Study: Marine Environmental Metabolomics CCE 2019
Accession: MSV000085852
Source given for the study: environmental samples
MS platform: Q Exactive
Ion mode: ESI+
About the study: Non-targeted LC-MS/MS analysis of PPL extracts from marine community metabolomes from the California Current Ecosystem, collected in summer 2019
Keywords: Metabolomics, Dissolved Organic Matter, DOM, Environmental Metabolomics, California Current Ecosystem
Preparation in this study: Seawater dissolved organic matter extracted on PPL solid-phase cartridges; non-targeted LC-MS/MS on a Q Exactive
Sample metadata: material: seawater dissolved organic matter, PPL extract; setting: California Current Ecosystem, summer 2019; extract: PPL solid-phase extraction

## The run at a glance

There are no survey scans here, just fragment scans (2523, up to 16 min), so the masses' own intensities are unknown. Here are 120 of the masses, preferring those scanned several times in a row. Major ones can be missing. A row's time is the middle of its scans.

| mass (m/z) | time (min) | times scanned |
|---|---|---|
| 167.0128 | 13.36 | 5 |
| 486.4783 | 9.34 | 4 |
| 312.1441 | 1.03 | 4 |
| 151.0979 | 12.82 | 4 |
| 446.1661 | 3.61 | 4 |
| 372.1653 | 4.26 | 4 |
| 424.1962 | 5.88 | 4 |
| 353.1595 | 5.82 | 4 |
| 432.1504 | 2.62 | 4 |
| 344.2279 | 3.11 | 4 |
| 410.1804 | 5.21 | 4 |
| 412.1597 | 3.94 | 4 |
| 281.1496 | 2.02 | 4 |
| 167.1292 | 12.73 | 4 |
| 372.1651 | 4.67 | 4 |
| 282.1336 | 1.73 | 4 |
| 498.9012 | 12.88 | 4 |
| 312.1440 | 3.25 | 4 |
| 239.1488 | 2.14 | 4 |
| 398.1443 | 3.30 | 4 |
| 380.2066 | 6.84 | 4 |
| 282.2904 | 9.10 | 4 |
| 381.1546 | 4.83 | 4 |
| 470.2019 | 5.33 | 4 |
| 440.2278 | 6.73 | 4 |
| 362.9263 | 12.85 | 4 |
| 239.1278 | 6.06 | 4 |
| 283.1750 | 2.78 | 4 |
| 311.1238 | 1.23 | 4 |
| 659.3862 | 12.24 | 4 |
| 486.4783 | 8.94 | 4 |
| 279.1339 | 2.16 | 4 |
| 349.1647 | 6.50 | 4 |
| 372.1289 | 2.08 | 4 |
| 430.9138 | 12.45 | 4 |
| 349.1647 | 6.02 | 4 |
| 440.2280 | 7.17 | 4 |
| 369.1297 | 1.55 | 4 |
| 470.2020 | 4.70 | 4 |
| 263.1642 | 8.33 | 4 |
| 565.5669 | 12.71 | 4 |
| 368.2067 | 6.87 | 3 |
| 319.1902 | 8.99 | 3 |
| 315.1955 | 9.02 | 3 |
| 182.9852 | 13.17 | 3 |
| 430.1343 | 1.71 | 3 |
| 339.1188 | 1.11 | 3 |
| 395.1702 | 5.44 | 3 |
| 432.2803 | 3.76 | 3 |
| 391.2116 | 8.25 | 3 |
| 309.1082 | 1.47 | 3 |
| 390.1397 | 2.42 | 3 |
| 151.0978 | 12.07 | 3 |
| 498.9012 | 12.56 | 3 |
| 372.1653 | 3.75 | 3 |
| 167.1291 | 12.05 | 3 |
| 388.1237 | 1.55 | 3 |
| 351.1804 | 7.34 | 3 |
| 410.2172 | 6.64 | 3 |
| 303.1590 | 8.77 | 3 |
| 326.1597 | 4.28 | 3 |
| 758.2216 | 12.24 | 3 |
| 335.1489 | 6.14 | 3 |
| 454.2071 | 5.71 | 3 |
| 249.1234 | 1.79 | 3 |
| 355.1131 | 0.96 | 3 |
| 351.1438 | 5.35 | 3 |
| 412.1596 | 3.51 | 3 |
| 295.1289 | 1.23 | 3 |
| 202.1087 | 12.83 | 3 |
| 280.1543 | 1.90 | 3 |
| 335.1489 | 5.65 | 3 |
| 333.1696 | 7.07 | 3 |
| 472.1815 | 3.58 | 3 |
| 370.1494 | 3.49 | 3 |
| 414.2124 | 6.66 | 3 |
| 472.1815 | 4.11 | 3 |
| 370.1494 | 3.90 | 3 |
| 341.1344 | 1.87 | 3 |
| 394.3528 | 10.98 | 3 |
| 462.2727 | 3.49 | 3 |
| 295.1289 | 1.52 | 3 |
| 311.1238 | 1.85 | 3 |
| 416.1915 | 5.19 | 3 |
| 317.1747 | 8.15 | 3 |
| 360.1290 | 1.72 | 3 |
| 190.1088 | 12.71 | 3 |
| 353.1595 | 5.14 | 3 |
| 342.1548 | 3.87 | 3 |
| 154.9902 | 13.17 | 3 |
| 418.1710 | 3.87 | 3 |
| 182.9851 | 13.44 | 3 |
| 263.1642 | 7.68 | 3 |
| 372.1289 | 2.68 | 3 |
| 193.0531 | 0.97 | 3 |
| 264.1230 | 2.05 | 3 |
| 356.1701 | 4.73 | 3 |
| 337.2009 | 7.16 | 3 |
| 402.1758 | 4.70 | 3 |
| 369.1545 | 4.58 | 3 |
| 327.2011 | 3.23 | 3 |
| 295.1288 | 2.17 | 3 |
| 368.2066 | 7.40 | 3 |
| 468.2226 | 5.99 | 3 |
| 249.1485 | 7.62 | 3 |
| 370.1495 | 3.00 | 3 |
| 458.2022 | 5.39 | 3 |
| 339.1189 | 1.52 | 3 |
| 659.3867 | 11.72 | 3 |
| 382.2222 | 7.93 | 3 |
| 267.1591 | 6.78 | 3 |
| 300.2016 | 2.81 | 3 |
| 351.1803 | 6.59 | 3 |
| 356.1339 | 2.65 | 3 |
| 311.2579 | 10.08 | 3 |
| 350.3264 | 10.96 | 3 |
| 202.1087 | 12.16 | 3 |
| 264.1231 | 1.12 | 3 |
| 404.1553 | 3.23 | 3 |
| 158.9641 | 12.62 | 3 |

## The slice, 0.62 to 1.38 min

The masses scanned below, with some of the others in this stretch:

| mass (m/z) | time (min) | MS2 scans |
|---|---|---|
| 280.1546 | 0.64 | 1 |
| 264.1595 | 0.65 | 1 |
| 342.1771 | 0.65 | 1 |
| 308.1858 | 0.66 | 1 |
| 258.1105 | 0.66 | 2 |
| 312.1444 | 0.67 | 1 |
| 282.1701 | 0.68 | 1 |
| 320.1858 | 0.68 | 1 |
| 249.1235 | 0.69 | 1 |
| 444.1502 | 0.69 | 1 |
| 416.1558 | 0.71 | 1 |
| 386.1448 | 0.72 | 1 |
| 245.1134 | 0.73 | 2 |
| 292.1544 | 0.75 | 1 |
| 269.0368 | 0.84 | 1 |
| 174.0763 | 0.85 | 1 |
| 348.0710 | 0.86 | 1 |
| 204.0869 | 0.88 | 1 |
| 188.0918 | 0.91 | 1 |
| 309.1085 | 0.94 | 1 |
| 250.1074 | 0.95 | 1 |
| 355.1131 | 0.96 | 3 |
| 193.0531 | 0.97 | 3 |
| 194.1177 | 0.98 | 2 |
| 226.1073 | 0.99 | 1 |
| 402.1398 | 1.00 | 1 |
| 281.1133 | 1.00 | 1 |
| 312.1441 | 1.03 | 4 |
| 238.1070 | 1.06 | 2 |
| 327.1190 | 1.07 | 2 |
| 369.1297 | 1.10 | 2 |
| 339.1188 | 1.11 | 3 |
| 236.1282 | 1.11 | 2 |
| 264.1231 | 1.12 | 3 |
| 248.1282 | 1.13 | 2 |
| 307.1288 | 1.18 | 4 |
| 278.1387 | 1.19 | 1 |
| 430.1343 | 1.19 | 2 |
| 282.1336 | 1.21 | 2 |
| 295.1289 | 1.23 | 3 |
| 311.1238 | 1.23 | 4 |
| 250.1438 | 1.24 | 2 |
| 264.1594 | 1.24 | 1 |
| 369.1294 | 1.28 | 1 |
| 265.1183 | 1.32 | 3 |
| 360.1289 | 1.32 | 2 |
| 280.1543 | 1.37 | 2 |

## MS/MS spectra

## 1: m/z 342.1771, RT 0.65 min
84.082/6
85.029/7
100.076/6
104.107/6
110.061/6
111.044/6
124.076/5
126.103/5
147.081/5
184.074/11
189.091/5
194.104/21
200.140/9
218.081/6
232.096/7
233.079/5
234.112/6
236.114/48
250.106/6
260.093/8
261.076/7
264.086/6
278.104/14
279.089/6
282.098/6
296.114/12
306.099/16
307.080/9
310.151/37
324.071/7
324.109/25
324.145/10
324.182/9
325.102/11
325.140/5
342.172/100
Neutral losses: CH4O to 310.151. Small ions: 111.044 C6H7O2+, 110.061 C6H8NO+, 104.107 C5H14NO+, 100.076 C5H10NO+, 85.029 C4H5O2+.

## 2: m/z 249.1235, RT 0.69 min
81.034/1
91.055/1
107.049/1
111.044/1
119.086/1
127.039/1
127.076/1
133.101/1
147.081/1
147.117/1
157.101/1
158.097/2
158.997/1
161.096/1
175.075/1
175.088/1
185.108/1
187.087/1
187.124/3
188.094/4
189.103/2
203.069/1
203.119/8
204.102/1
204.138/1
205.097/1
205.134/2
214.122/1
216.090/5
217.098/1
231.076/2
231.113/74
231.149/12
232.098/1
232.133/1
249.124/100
Ion C13H17N2O3+, likely [M+H]+ of C13H16N2O3; structure open.
Ranked candidates for C13H16N2O3 [M+H]+: Cc1c(N)c(O)c2c(C)c3n(c2c1O)CCC3O: 5% | Cc1c(CO)c2c(n1C)C(=O)C=C(N(C)C)C2=O: 5% | CC1=C(N2CC2)C(=O)C(CCO)=C(N2CC2)C1=O: 3% | none of these: 87%

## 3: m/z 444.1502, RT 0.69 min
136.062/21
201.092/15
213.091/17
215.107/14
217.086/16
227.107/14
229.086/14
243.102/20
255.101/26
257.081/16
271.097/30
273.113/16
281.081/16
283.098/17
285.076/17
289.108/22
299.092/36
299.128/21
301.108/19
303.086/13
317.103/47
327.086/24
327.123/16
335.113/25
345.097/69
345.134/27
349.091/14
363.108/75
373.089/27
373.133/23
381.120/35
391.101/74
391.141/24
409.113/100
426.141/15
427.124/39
Peaks explained: 409.113 C19H21O10+, 363.108 C18H19O8+, 345.097 C18H17O7+, 317.103 C17H17O6+. Ion C19H26NO11+, likely [M+NH4]+ of C19H22O11; structure open.

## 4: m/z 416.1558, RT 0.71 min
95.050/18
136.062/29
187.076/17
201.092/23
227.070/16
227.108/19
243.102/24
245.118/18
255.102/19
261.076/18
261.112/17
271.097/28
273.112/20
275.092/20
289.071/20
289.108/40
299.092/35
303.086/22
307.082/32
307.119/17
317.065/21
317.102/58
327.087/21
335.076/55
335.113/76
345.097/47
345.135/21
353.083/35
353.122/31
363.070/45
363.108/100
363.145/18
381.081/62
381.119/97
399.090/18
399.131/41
Fragments: 399.131 C18H23O10+, 381.119 C18H21O9+, 363.108 C18H19O8+, 345.097 C18H17O7+, 335.113 C17H19O7+, 317.102 C17H17O6+. The ion is C18H26NO10+.

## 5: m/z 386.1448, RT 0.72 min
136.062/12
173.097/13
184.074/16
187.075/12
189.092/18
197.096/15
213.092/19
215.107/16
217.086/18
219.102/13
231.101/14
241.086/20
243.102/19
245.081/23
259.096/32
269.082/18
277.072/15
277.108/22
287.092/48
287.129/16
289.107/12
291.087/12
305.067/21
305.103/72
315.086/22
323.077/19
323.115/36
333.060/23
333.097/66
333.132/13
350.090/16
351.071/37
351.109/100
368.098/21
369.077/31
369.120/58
Ion C17H24NO9+, likely [M+NH4]+ of C17H20O9; structure open.

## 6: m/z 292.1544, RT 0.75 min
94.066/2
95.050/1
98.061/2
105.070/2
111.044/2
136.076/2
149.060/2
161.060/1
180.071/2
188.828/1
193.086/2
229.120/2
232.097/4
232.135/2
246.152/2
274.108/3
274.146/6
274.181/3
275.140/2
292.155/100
The ion is C16H22NO4+.
Ranked candidates for C16H21NO4 [M+H]+: 4-cyano-4-(3,4-dimethoxyphenyl)-5-methylhexanoic acid, COc1ccc(C(C#N)(CCC(=O)O)C(C)C)cc1OC: 35% | O=C1OC2CC1C1C(=O)C=CN3CCCC2C13CCCO (in silico): 3% | none of these: 62%

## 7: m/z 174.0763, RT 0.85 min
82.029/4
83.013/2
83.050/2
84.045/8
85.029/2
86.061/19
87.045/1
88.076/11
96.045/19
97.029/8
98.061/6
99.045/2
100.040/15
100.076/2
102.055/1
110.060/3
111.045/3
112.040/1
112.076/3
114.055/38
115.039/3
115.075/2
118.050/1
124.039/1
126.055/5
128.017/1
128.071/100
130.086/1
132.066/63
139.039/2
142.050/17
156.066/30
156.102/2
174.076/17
Ion C7H12NO4+, likely [M+H]+ of C7H11NO4; structure open. Class: Carboxylic acids and derivatives.

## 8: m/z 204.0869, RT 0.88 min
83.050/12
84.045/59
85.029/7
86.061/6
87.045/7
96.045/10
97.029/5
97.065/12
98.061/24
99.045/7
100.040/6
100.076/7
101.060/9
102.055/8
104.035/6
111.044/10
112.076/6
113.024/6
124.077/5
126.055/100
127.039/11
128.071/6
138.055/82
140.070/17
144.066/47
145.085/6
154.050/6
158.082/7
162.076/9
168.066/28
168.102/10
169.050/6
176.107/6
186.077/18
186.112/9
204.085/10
The ion is C8H14NO5+.

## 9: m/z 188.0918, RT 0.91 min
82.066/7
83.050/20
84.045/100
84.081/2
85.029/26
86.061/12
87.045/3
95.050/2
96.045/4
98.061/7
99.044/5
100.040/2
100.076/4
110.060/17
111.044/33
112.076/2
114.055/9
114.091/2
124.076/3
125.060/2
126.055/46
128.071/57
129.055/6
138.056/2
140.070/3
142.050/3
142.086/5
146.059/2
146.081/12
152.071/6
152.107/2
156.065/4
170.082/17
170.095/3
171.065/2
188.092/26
The ion is C8H14NO4+. Class: Organooxygen compounds.

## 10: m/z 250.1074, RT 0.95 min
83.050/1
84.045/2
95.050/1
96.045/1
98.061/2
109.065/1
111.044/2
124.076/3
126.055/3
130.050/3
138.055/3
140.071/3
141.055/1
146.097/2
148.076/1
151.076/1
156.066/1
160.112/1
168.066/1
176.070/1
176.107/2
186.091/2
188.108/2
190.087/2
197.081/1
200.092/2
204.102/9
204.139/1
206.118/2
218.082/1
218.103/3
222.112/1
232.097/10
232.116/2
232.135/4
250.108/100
Assigned product ions: 232.097 C13H14NO3+, 204.102 C12H14NO2+, 124.076 C7H10NO+. The ion is C13H16NO4+.

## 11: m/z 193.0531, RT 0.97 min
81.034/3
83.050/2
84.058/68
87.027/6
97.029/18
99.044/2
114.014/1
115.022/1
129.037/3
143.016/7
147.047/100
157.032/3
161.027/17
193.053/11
Ion C7H13O4S+, likely [M+H]+ of C7H12O4S; structure open.

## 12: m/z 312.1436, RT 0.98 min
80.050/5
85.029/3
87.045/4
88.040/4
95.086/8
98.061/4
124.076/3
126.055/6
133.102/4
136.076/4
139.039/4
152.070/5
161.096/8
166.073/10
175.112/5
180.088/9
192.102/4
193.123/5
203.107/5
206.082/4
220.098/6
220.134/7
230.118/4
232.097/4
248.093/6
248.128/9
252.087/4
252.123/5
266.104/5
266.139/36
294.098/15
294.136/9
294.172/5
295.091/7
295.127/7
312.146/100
Ion C15H22NO6+, likely [M+H]+ of C15H21NO6; structure open.
Ranked candidates for C15H21NO6 [M+H]+: Domoic acid, CC(=CC=CC(C)C(=O)O)C1CNC(C(=O)O)C1CC(=O)O: 11% | none of these: 89%

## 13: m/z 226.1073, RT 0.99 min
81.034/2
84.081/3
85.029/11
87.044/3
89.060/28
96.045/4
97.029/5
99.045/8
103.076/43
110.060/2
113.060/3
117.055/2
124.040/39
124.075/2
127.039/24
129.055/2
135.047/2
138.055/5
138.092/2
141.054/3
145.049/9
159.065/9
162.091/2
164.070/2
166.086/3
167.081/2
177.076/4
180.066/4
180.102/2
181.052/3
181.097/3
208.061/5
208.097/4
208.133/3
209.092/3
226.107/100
Best formula C11H15NO4 as [M+H]+; not identified further.

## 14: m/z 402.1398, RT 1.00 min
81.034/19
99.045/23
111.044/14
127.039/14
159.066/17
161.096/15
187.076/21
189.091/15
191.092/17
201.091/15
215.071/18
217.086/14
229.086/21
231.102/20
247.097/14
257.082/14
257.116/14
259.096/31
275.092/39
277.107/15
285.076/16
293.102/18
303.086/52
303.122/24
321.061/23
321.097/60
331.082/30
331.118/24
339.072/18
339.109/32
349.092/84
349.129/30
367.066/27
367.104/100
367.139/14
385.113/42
Ion C17H24NO10+, likely [M+NH4]+ of C17H20O10; structure open.

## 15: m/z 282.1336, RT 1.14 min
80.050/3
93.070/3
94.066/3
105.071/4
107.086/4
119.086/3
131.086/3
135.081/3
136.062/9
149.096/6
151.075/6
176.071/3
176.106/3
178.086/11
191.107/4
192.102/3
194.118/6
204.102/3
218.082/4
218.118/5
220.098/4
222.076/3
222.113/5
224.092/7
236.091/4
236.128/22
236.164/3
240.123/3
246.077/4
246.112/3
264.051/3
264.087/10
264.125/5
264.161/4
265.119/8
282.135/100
Ion C14H20NO5+, likely [M+H]+ of C14H19NO5; structure open.

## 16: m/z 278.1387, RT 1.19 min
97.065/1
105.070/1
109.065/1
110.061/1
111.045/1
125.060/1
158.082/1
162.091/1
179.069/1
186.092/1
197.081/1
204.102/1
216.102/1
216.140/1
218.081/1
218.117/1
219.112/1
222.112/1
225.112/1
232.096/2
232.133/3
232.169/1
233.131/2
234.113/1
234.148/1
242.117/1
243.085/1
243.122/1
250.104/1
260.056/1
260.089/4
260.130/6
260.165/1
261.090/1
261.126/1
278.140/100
The ion is C15H20NO4+.

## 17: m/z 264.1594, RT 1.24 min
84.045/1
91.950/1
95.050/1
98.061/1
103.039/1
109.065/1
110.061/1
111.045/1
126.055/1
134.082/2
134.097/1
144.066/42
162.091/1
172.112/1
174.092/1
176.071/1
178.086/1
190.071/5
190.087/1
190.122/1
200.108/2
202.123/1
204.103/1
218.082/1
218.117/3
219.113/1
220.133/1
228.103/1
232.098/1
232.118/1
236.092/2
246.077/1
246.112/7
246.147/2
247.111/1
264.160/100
The ion is C15H22NO3+.

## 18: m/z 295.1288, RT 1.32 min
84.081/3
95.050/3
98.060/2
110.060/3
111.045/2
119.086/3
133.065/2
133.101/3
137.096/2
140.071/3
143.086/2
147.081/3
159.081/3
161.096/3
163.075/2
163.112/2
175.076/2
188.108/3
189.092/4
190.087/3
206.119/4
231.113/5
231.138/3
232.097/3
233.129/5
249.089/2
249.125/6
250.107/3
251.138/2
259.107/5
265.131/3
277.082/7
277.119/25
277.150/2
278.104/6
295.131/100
The ion is C14H19N2O5+.

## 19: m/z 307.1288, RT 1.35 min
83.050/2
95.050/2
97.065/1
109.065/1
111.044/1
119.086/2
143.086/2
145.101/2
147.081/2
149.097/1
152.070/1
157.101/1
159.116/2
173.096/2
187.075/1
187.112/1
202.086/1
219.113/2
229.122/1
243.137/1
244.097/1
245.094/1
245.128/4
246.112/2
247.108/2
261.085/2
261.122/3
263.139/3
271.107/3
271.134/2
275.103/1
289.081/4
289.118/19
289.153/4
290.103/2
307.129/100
The ion is C15H19N2O5+.

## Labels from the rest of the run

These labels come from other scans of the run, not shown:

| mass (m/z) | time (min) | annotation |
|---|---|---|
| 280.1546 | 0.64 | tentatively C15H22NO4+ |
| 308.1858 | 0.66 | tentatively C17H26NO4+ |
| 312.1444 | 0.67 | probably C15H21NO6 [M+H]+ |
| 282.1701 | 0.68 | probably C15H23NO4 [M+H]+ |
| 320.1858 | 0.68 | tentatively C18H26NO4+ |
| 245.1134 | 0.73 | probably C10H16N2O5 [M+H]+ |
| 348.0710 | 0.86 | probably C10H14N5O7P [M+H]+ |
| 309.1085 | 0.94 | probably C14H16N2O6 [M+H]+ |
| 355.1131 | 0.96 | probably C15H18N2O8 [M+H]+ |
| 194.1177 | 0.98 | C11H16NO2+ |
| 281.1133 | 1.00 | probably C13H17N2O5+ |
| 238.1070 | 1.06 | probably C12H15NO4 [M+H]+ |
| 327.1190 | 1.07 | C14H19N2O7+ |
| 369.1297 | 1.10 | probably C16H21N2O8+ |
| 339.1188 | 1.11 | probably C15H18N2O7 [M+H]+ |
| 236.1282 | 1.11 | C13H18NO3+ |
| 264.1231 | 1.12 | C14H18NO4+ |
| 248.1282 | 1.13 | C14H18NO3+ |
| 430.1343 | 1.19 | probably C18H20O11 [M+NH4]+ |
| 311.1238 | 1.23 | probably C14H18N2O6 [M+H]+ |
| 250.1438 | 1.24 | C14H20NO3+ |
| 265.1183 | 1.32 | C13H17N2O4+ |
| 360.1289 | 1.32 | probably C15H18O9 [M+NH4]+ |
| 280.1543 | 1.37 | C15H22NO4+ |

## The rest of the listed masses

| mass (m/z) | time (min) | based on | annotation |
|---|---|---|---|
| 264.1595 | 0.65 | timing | probably [M+H-H2O]+ of the molecule that gives 282.1701 (C15H23NO4) |
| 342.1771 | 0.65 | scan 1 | unknown |
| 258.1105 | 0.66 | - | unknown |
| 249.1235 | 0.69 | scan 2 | probably C13H16N2O3 [M+H]+ |
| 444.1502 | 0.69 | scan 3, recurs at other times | probably C19H22O11 [M+NH4]+ (perhaps background, or a peak's tail) |
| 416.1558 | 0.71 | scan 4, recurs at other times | C18H26NO10+ (perhaps background, or a peak's tail) |
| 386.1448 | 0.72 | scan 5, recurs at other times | probably C17H20O9 [M+NH4]+ (perhaps background, or a peak's tail) |
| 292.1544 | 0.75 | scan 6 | C16H22NO4+ |
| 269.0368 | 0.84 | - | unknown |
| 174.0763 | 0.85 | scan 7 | probably C7H11NO4 [M+H]+ |
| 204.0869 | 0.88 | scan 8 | C8H14NO5+ |
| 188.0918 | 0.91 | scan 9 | C8H14NO4+ |
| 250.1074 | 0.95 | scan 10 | C13H16NO4+ |
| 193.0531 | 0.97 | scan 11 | probably C7H12O4S [M+H]+ |
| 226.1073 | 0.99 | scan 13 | probably C11H15NO4 [M+H]+ |
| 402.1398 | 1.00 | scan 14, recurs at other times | probably C17H20O10 [M+NH4]+ (perhaps background, or a peak's tail) |
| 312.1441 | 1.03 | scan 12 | probably C15H21NO6 [M+H]+ |
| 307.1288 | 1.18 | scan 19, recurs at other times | C15H19N2O5+ (perhaps background, or a peak's tail) |
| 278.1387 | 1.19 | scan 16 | C15H20NO4+ |
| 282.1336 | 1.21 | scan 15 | probably C14H19NO5 [M+H]+ |
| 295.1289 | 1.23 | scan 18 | C14H19N2O5+ |
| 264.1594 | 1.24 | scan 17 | C15H22NO3+ |
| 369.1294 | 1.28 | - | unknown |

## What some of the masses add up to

- At 0.68 min, 2 masses probably come from one molecule, C15H23NO4: 282.1701 [M+H]+ and 264.1595 [M+H-H2O]+.